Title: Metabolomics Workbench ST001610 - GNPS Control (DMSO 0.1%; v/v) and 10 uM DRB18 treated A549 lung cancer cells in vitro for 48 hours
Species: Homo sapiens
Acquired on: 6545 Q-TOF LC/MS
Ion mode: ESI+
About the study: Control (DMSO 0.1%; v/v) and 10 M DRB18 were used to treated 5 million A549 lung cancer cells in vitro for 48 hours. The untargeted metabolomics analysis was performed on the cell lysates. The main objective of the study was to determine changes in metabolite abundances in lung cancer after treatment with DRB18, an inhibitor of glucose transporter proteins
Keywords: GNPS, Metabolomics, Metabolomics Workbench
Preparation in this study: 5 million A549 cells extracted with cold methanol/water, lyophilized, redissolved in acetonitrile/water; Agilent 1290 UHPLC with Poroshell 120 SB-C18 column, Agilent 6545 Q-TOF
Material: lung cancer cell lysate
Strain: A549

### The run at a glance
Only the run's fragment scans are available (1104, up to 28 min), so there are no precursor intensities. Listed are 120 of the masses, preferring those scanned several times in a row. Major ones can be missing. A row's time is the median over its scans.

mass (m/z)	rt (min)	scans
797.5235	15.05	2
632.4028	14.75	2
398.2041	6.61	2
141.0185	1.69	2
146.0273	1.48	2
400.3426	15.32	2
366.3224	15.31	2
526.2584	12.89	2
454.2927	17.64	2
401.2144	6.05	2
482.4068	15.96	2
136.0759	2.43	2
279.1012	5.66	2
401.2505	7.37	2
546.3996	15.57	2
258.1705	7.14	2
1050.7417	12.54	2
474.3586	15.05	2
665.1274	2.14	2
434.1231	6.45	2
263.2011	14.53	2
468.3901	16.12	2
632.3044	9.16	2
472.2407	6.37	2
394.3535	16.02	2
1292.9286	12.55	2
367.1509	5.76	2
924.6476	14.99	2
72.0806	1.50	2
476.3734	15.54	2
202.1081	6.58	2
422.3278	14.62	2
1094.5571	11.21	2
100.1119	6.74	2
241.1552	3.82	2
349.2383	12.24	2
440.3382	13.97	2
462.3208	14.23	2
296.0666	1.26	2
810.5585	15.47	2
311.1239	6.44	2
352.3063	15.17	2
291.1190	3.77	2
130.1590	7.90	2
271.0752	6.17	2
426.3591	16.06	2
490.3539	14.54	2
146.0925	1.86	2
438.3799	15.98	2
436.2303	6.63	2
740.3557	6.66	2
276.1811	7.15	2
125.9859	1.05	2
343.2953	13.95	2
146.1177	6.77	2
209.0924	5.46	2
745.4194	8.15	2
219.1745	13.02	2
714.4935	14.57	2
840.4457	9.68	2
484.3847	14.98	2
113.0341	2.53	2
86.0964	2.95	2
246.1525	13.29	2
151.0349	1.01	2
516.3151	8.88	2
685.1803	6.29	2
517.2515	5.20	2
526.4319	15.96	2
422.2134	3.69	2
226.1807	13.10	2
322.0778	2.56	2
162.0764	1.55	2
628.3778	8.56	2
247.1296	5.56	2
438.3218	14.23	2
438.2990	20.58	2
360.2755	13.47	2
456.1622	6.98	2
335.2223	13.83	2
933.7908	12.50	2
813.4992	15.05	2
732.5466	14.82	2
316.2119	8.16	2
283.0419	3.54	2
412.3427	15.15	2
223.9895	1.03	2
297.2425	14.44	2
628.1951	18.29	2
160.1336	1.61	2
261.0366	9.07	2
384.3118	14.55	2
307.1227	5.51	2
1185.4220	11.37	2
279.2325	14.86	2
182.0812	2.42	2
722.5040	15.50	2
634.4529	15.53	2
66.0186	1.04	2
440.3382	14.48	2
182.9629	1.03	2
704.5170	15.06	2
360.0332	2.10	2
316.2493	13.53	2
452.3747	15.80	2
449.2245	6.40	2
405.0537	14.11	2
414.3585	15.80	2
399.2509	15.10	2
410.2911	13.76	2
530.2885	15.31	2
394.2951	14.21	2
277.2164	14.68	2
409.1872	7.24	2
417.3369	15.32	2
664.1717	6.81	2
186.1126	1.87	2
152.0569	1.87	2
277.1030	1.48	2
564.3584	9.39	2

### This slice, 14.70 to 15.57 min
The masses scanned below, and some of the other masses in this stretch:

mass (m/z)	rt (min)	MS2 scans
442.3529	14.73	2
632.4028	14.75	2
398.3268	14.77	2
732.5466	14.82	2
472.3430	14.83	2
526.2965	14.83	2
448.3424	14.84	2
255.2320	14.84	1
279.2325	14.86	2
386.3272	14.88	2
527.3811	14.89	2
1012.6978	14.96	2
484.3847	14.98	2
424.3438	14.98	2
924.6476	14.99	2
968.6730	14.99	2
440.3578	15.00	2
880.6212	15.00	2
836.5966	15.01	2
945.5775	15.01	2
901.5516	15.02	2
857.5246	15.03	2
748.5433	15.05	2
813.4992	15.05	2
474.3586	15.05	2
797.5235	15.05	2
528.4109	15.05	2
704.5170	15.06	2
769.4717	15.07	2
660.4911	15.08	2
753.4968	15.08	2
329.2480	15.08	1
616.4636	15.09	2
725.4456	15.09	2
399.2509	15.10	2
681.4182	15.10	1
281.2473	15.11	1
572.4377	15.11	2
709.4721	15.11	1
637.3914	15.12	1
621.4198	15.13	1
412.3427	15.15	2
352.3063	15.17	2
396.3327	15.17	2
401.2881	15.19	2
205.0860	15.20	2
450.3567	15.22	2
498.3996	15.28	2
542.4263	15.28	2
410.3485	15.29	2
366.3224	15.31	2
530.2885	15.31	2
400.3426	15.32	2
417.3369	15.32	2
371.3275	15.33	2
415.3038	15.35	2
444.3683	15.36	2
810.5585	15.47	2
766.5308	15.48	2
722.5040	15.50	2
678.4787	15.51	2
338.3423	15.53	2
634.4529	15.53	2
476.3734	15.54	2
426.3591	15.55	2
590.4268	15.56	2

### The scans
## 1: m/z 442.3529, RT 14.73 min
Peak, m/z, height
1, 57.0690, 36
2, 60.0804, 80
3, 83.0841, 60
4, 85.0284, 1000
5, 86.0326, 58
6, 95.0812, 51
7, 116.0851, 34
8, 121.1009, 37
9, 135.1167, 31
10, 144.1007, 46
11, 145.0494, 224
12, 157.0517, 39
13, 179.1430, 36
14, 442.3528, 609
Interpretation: Peaks explained: 145.0494 C6H9O4+, 144.1007 C7H14NO2+, 85.0284 C4H5O2+, 60.0804 C3H10N+. acylcarnitine; CAR 18:1;O; C25H47NO5; [M+H]+. Only the carbons, unsaturation and extra oxygens of the chain are known.

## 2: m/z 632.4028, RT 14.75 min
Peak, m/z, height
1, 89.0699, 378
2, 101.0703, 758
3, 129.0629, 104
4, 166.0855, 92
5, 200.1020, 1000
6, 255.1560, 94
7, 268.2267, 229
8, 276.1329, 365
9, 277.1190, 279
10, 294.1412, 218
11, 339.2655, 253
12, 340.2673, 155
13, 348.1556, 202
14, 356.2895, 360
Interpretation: Tentatively CCCCCCCCCCCCCC(=O)NCC(=O)NC(C)C(=O)NC(CCC(N)=O)C(=O)NC(Cc1ccccc1)C(=O)O or a related isomer (C33H53N5O7, [M+H]+).

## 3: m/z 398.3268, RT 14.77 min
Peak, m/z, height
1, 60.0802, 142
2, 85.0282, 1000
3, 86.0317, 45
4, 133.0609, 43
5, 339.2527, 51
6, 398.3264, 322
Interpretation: Assigned ions: 339.2527 C20H35O4+, 85.0282 C4H5O2+, 60.0802 C3H10N+. Level 3: CAR 16:1 | C23H43NO4 | [M+H]+.

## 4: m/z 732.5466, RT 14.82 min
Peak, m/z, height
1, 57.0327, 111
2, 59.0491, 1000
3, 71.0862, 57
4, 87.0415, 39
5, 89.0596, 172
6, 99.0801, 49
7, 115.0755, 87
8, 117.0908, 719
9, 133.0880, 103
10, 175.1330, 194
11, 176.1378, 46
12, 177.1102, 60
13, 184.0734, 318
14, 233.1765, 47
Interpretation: Fragments with one fitting formula: 115.0755 C6H11O2+, 89.0596 C4H9O2+, 71.0862 C5H11+, 59.0491 C3H7O+, 57.0327 C3H5O+. Possible markers: 89.0596 (polyethylene glycol unit).

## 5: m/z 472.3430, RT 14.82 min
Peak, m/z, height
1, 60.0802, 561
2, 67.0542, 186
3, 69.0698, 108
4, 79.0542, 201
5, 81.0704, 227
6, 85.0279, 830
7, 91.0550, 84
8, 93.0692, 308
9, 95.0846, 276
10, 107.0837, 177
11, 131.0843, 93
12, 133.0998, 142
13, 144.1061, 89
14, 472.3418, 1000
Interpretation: Fragments: 95.0846 C7H11+, 93.0692 C7H9+, 85.0279 C4H5O2+, 60.0802 C3H10N+. The ion is C29H46NO4+. Class: Fatty Acyls.

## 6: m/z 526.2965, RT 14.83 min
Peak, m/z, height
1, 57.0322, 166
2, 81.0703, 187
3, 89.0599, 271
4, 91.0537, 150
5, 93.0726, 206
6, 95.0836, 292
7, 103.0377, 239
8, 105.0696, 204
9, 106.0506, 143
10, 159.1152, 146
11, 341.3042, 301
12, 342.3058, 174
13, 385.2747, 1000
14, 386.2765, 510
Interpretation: Assigned ions: 385.2747 C25H37O3+, 341.3042 C21H41O3+, 106.0506 C3H8NO3+, 105.0696 C8H9+, 91.0537 C7H7+, 81.0703 C6H9+. Lipid: LPE 22:6 (C27H44NO7P, [M+H]+).

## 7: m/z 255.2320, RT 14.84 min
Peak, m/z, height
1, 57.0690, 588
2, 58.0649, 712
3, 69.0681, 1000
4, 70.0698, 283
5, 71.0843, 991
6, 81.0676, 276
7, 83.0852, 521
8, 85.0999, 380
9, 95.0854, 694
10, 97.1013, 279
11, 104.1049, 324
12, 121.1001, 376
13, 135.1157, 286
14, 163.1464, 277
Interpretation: Peaks explained: 95.0854 C7H11+, 83.0852 C6H11+, 57.0690 C4H9+. The ion is C16H31O2+. Possibly formed in the source.

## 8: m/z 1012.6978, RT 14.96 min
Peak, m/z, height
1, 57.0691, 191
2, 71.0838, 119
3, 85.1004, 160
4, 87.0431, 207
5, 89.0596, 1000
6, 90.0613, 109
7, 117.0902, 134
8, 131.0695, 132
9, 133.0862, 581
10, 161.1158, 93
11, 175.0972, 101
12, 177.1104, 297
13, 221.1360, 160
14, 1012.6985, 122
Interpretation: Fragments: 133.0862 C6H13O3+, 89.0596 C4H9O2+. Likely formula C48H98O20 ([M+NH4]+, ion C48H102NO20+).
Structure candidates for C48H98O20 [M+NH4]+, most likely first:
CCCCCCCCCCOCCOCCOCCOCCOCCOCCOCCOCCOCCOCCOCCOCCOCCOCCOCCOCCOCCOCCOCCO: 46%
none of these: 54%

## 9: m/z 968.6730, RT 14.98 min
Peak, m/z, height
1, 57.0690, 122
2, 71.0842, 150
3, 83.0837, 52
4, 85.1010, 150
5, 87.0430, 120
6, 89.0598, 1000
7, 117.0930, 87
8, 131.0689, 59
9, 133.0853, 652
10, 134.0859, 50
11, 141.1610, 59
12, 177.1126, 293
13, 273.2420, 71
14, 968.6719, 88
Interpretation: Fragments: 177.1126 C8H17O4+, 133.0853 C6H13O3+, 89.0598 C4H9O2+, 87.0430 C4H7O2+, 85.1010 C6H13+, 57.0690 C4H9+. Likely formula C46H94O19 ([M+NH4]+, ion C46H98NO19+).

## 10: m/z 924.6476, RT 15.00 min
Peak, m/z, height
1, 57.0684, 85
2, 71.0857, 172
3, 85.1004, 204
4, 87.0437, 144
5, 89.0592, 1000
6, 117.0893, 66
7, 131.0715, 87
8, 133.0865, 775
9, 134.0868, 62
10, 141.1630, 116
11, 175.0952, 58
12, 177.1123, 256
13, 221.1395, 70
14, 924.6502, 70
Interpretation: Assigned product ions: 177.1123 C8H17O4+, 133.0865 C6H13O3+, 89.0592 C4H9O2+. Tentatively CCCCCCCCCCOCCOCCOCCOCCOCCOCCOCCOCCOCCOCCOCCOCCOCCOCCOCCOCCOCCO or a related isomer (C44H90O18, [M+NH4]+).
Structure candidates for C44H90O18 [M+NH4]+, most likely first:
CCCCCCCCCCOCCOCCOCCOCCOCCOCCOCCOCCOCCOCCOCCOCCOCCOCCOCCOCCOCCO: 41%
none of these: 59%

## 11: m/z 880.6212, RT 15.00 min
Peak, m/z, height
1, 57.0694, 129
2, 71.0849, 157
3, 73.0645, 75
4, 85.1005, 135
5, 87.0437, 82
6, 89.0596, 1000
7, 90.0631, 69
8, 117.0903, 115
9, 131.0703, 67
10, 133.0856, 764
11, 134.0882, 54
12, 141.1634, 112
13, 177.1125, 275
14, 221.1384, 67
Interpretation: Peaks explained: 177.1125 C8H17O4+, 133.0856 C6H13O3+, 89.0596 C4H9O2+, 71.0849 C5H11+. Likely formula C42H86O17 ([M+NH4]+, ion C42H90NO17+).
Structure candidates for C42H86O17 [M+NH4]+, most likely first:
CCCCCCCCCCOCCOCCOCCOCCOCCOCCOCCOCCOCCOCCOCCOCCOCCOCCOCCOCCO: 47%
none of these: 53%

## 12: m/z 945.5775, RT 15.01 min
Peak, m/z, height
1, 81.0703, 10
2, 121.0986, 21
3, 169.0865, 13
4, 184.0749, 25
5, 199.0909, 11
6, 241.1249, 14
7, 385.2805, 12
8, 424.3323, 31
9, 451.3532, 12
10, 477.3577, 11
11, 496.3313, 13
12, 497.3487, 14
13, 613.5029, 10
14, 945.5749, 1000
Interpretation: Elutes with scan 10, and the two masses fit one molecule, C44H90O18, as [M+NH4]+ there and [M+K]+ here. From this scan alone: Fragments with one fitting formula: 169.0865 C9H13O3+, 81.0703 C6H9+.

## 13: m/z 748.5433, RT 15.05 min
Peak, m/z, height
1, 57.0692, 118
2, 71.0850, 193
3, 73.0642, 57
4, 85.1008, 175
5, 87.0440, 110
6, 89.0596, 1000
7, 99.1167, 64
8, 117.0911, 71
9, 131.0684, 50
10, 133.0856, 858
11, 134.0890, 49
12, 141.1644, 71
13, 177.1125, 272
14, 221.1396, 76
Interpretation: Assigned product ions: 177.1125 C8H17O4+, 133.0856 C6H13O3+, 89.0596 C4H9O2+, 85.1008 C6H13+, 71.0850 C5H11+, 57.0692 C4H9+. Tentatively CCCCCCCCCCOCCOCCOCCOCCOCCOCCOCCOCCOCCOCCOCCOCCOCCO or a related isomer (C36H74O14, [M+NH4]+). Class: Organooxygen compounds.

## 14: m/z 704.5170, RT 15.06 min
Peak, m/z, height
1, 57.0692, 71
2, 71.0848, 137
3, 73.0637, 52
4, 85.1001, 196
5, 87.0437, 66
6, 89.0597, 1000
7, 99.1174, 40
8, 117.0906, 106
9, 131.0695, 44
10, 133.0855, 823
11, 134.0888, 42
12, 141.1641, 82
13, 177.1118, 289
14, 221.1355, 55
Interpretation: Assigned ions: 177.1118 C8H17O4+, 133.0855 C6H13O3+, 89.0597 C4H9O2+, 85.1001 C6H13+. Tentatively CCCCCCCCCCOCCOCCOCCOCCOCCOCCOCCOCCOCCOCCOCCOCCO or a related isomer (C34H70O13, [M+NH4]+). Class: Organooxygen compounds.

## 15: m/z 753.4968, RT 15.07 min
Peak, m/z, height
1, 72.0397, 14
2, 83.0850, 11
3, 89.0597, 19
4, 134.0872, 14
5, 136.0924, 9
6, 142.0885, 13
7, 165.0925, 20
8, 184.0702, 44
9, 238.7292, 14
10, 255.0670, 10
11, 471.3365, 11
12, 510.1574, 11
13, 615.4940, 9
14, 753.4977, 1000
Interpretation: Comes out with scan 13, and together they fit one molecule, C36H74O14, as [M+NH4]+ there and [M+Na]+ here. Going by this scan only: Fragments with one fitting formula: 89.0597 C4H9O2+, 83.0850 C6H11+. Possible markers: 89.0597 (polyethylene glycol unit).

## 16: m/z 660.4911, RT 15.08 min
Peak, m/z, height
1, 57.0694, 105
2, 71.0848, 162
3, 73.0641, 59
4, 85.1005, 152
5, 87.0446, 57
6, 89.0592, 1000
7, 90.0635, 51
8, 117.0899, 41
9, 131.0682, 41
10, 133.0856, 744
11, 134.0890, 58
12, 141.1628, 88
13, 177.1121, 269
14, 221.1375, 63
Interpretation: Assigned ions: 177.1121 C8H17O4+, 133.0856 C6H13O3+, 89.0592 C4H9O2+. Tentatively CCCCCCCCCCOCCOCCOCCOCCOCCOCCOCCOCCOCCOCCOCCO or a related isomer (C32H66O12, [M+NH4]+).

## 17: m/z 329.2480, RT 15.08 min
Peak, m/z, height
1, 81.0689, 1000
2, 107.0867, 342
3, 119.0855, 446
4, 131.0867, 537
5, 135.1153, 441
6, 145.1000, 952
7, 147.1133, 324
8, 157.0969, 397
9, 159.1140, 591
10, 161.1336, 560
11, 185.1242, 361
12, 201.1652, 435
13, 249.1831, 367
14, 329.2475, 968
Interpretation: The ion is C22H33O2+.

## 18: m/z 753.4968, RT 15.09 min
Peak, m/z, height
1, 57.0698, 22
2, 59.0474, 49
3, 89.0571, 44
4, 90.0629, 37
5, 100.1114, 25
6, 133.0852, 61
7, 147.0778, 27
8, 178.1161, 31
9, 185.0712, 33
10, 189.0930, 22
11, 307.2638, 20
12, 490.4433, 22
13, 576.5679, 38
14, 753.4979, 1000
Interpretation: Comes out with scan 13, and the two masses fit one molecule, C36H74O14, as [M+NH4]+ there and [M+Na]+ here. That would make the ion C36H74NaO14+.

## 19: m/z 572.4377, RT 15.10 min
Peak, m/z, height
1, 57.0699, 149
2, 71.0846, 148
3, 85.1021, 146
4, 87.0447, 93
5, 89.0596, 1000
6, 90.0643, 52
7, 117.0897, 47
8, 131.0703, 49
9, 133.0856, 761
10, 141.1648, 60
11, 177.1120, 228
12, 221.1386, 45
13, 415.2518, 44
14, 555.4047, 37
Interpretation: Assigned ions: 177.1120 C8H17O4+, 133.0856 C6H13O3+, 89.0596 C4H9O2+, 57.0699 C4H9+. Tentatively CCCCCCCCCCOCCOCCOCCOCCOCCOCCOCCOCCOCCO or a related isomer (C28H58O10, [M+NH4]+).

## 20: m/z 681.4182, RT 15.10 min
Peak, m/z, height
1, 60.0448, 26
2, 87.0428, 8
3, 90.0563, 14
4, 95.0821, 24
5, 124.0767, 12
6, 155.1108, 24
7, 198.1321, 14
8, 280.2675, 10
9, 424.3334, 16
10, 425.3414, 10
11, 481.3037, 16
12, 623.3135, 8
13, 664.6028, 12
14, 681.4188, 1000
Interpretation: Comes out with scan 16, and the two masses fit one molecule, C32H66O12, as [M+NH4]+ there and [M+K]+ here. The ion is then C32H66KO12+.

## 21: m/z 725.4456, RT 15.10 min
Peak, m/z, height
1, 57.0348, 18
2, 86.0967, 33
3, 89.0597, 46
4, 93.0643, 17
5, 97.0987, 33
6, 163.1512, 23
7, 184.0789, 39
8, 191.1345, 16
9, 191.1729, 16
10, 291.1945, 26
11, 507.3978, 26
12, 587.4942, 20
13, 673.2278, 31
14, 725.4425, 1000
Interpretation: Comes out with scan 14, and the two masses fit one molecule, C34H70O13, as [M+NH4]+ there and [M+K]+ here. Without that clue: Fragments with one fitting formula: 89.0597 C4H9O2+, 86.0967 C5H12N+. Possible markers: 89.0597 (polyethylene glycol unit), 86.0967 (leucine or isoleucine immonium).

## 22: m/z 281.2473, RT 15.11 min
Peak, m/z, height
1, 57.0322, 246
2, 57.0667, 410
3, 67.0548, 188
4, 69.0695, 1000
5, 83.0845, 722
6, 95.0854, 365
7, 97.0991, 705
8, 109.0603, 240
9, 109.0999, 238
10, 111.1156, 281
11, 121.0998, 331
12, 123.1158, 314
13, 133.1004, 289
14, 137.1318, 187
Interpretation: Fragments with one fitting formula: 137.1318 C10H17+, 123.1158 C9H15+, 95.0854 C7H11+, 69.0695 C5H9+, 67.0548 C5H7+.

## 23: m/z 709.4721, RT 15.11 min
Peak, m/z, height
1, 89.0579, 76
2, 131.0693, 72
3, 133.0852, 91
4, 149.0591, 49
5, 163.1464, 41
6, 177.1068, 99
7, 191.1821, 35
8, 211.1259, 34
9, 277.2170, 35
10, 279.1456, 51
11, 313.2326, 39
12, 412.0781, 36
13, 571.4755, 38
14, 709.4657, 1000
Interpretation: Elutes with scan 14, and the two masses fit one molecule, C34H70O13, as [M+NH4]+ there and [M+Na]+ here. That would make the ion C34H70NaO13+.

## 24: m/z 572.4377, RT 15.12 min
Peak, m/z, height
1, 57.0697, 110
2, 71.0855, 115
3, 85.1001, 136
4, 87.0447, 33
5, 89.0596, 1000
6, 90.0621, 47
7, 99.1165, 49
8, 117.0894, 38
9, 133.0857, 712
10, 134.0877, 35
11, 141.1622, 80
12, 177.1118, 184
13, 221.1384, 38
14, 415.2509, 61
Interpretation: Assigned ions: 177.1118 C8H17O4+, 133.0857 C6H13O3+, 89.0596 C4H9O2+. Tentatively CCCCCCCCCCOCCOCCOCCOCCOCCOCCOCCOCCOCCO or a related isomer (C28H58O10, [M+NH4]+). Class: Organooxygen compounds.

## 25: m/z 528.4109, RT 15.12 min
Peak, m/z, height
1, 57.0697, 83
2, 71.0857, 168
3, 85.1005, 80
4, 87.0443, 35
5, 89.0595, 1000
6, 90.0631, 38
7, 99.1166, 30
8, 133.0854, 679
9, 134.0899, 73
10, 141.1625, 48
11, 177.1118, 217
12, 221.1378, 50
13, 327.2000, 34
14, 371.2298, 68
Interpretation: Fragment formulas: 133.0854 C6H13O3+, 89.0595 C4H9O2+. Tentatively CCCCCCCCCCOCCOCCOCCOCCOCCOCCOCCOCCO or a related isomer (C26H54O9, [M+NH4]+).

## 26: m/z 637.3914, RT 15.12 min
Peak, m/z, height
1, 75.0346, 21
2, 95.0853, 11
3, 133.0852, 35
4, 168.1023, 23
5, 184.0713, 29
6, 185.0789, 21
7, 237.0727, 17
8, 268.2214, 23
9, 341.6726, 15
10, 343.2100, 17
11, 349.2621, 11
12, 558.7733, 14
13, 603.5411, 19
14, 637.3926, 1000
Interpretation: Fragments with one fitting formula: 168.1023 C9H14NO2+, 95.0853 C7H11+.

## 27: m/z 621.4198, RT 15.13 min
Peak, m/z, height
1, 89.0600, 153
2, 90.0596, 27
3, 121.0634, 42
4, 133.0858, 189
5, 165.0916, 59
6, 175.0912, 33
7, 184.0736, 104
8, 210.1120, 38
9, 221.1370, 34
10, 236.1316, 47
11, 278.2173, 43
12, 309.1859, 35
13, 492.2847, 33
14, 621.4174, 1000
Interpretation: Fragments with one fitting formula: 165.0916 C10H13O2+, 133.0858 C6H13O3+, 89.0600 C4H9O2+. Possible markers: 133.0858 (polyethylene glycol unit), 89.0600 (polyethylene glycol unit).

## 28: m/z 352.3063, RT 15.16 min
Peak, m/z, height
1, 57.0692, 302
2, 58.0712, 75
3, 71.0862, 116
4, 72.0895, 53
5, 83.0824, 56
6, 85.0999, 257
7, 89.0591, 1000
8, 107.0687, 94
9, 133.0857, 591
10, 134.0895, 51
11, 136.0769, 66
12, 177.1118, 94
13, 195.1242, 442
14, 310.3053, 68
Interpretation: Ion formula probably C18H42NO5+. The call may need more than this one scan.
Structure candidates for C18H38O5 [M+NH4]+, most likely first:
2-[2-[2-(2-decoxyethoxy)ethoxy]ethoxy]ethanol, CCCCCCCCCCOCCOCCOCCOCCO: 20%
2-[2-[2-(2-decan-2-yloxyethoxy)ethoxy]ethoxy]ethanol, CCCCCCCCC(C)OCCOCCOCCOCCO: 11%
none of these: 69%

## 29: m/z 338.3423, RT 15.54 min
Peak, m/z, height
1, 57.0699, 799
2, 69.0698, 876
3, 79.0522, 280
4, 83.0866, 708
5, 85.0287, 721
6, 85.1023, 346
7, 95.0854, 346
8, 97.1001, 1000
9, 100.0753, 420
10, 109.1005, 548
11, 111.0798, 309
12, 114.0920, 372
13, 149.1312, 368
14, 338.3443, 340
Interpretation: Peaks explained: 97.1001 C7H13+, 69.0698 C5H9+, 57.0699 C4H9+. The ion is C22H44NO+.

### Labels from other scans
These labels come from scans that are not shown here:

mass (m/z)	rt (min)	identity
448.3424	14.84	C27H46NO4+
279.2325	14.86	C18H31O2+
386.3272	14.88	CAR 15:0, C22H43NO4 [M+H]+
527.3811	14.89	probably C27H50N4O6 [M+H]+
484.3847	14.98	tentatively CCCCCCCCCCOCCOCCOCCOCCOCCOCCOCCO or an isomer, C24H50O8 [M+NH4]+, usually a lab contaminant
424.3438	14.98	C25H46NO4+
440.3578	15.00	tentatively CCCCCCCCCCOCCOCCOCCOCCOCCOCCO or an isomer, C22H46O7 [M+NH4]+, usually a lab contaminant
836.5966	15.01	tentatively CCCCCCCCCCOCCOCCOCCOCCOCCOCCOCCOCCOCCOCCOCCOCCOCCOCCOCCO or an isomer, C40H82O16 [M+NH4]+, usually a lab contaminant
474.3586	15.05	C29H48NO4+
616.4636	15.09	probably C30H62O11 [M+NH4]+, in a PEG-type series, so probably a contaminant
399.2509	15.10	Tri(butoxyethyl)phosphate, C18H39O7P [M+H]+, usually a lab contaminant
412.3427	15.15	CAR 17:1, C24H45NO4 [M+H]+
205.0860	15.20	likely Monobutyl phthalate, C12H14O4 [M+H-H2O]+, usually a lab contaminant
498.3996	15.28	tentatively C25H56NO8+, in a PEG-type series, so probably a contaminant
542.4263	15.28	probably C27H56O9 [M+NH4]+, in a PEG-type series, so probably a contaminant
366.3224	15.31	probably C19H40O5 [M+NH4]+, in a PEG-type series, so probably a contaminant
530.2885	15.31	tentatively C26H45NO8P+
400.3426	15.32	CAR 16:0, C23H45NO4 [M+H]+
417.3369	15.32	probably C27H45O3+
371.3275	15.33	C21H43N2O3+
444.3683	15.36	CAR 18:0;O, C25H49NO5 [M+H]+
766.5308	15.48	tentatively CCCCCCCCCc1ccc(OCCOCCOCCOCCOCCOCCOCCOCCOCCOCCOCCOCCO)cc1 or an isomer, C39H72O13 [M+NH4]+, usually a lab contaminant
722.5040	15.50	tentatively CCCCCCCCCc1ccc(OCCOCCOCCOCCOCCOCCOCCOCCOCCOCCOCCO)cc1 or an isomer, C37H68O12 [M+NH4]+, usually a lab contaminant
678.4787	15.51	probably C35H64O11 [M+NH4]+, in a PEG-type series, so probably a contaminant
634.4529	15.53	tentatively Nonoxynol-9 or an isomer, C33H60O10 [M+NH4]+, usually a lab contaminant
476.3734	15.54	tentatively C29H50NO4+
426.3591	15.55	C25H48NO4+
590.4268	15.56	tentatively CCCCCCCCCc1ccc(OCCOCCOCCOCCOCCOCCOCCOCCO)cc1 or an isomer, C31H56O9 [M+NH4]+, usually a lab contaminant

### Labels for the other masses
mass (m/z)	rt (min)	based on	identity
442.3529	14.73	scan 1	CAR 18:1;O, C25H47NO5 [M+H]+
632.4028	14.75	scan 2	tentatively CCCCCCCCCCCCCC(=O)NCC(=O)NC(C)C(=O)NC(CCC(N)=O)C(=O)NC(Cc1ccccc1)C(=O)O or an isomer, C33H53N5O7 [M+H]+
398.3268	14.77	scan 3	CAR 16:1, C23H43NO4 [M+H]+
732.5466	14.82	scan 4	no label
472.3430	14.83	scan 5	C29H46NO4+
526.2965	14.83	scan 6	LPE 22:6, C27H44NO7P [M+H]+
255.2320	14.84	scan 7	probably C16H31O2+
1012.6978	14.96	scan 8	probably C48H98O20 [M+NH4]+, in a PEG-type series, so probably a contaminant
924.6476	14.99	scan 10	tentatively CCCCCCCCCCOCCOCCOCCOCCOCCOCCOCCOCCOCCOCCOCCOCCOCCOCCOCCOCCOCCO or an isomer, C44H90O18 [M+NH4]+, usually a lab contaminant
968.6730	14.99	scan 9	probably C46H94O19 [M+NH4]+, in a PEG-type series, so probably a contaminant
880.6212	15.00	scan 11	probably C42H86O17 [M+NH4]+, in a PEG-type series, so probably a contaminant
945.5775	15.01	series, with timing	probably [M+K]+ of the molecule that gives 924.6476 (C44H90O18), usually a lab contaminant
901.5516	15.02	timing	probably [M+K]+ of the molecule that gives 880.6212 (C42H86O17), in a PEG-type series, so probably a contaminant
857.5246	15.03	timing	probably [M+K]+ of the molecule that gives 836.5966 (C40H82O16), usually a lab contaminant
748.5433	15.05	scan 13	tentatively CCCCCCCCCCOCCOCCOCCOCCOCCOCCOCCOCCOCCOCCOCCOCCOCCO or an isomer, C36H74O14 [M+NH4]+, usually a lab contaminant
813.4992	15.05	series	probably an ethoxylated polymer, in a series with steps of C2H4O
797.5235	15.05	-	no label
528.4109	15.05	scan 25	tentatively CCCCCCCCCCOCCOCCOCCOCCOCCOCCOCCOCCO or an isomer, C26H54O9 [M+NH4]+, usually a lab contaminant
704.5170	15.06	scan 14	tentatively CCCCCCCCCCOCCOCCOCCOCCOCCOCCOCCOCCOCCOCCOCCOCCO or an isomer, C34H70O13 [M+NH4]+, usually a lab contaminant
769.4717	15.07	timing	probably [M+K]+ of the molecule that gives 748.5433 (C36H74O14), usually a lab contaminant
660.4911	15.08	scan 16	tentatively CCCCCCCCCCOCCOCCOCCOCCOCCOCCOCCOCCOCCOCCOCCO or an isomer, C32H66O12 [M+NH4]+, usually a lab contaminant
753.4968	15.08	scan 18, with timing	probably [M+Na]+ of the molecule that gives 748.5433 (C36H74O14), usually a lab contaminant
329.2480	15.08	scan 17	probably C22H33O2+
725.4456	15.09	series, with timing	probably [M+K]+ of the molecule that gives 704.5170 (C34H70O13), usually a lab contaminant
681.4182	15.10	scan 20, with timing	probably [M+K]+ of the molecule that gives 660.4911 (tentatively CCCCCCCCCCOCCOCCOCCOCCOCCOCCOCCOCCOCCOCCOCCO or an isomer), usually a lab contaminant
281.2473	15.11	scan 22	no label
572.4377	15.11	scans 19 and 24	tentatively CCCCCCCCCCOCCOCCOCCOCCOCCOCCOCCOCCOCCO or an isomer, C28H58O10 [M+NH4]+, usually a lab contaminant
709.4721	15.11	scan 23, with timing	probably [M+Na]+ of the molecule that gives 704.5170 (C34H70O13), usually a lab contaminant
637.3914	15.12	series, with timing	probably [M+K]+ of the molecule that gives 616.4636 (C30H62O11), in a PEG-type series, so probably a contaminant
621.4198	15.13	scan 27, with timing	probably [M+Na]+ of the molecule that gives 616.4636 (C30H62O11), in a PEG-type series, so probably a contaminant
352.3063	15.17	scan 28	tentatively C18H42NO5+, in a PEG-type series, so probably a contaminant
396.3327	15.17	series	probably an ethoxylated polymer, in a series with steps of C2H4O
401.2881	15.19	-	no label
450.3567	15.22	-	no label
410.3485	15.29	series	probably an ethoxylated polymer, in a series with steps of C2H4O
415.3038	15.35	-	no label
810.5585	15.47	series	probably an ethoxylated polymer, in a series with steps of C2H4O
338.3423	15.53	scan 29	C22H44NO+

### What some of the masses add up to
- At 14.99 min, 2 masses probably come from one molecule, tentatively CCCCCCCCCCOCCOCCOCCOCCOCCOCCOCCOCCOCCOCCOCCOCCOCCOCCOCCOCCOCCO or an isomer (C44H90O18), usually a lab contaminant: 924.6476 [M+NH4]+ and 945.5775 [M+K]+.
- At 15.00 min, 2 masses probably come from one molecule, C42H86O17, in a PEG-type series, so probably a contaminant: 880.6212 [M+NH4]+ and 901.5516 [M+K]+.
- At 15.01 min, 2 masses probably come from one molecule, tentatively CCCCCCCCCCOCCOCCOCCOCCOCCOCCOCCOCCOCCOCCOCCOCCOCCOCCOCCO or an isomer (C40H82O16), usually a lab contaminant: 836.5966 [M+NH4]+ and 857.5246 [M+K]+.
- At 15.05 min, 3 masses probably come from one molecule, tentatively CCCCCCCCCCOCCOCCOCCOCCOCCOCCOCCOCCOCCOCCOCCOCCOCCO or an isomer (C36H74O14), usually a lab contaminant: 748.5433 [M+NH4]+, 753.4968 [M+Na]+ and 769.4717 [M+K]+.
- At 15.06 min, 3 masses probably come from one molecule, tentatively CCCCCCCCCCOCCOCCOCCOCCOCCOCCOCCOCCOCCOCCOCCOCCO or an isomer (C34H70O13), usually a lab contaminant: 704.5170 [M+NH4]+, 709.4721 [M+Na]+ and 725.4456 [M+K]+.
- At 15.08 min, 2 masses probably come from one molecule, tentatively CCCCCCCCCCOCCOCCOCCOCCOCCOCCOCCOCCOCCOCCOCCO or an isomer (C32H66O12), usually a lab contaminant: 660.4911 [M+NH4]+ and 681.4182 [M+K]+.
- At 15.09 min, 3 masses probably come from one molecule, C30H62O11, in a PEG-type series, so probably a contaminant: 616.4636 [M+NH4]+, 621.4198 [M+Na]+ and 637.3914 [M+K]+.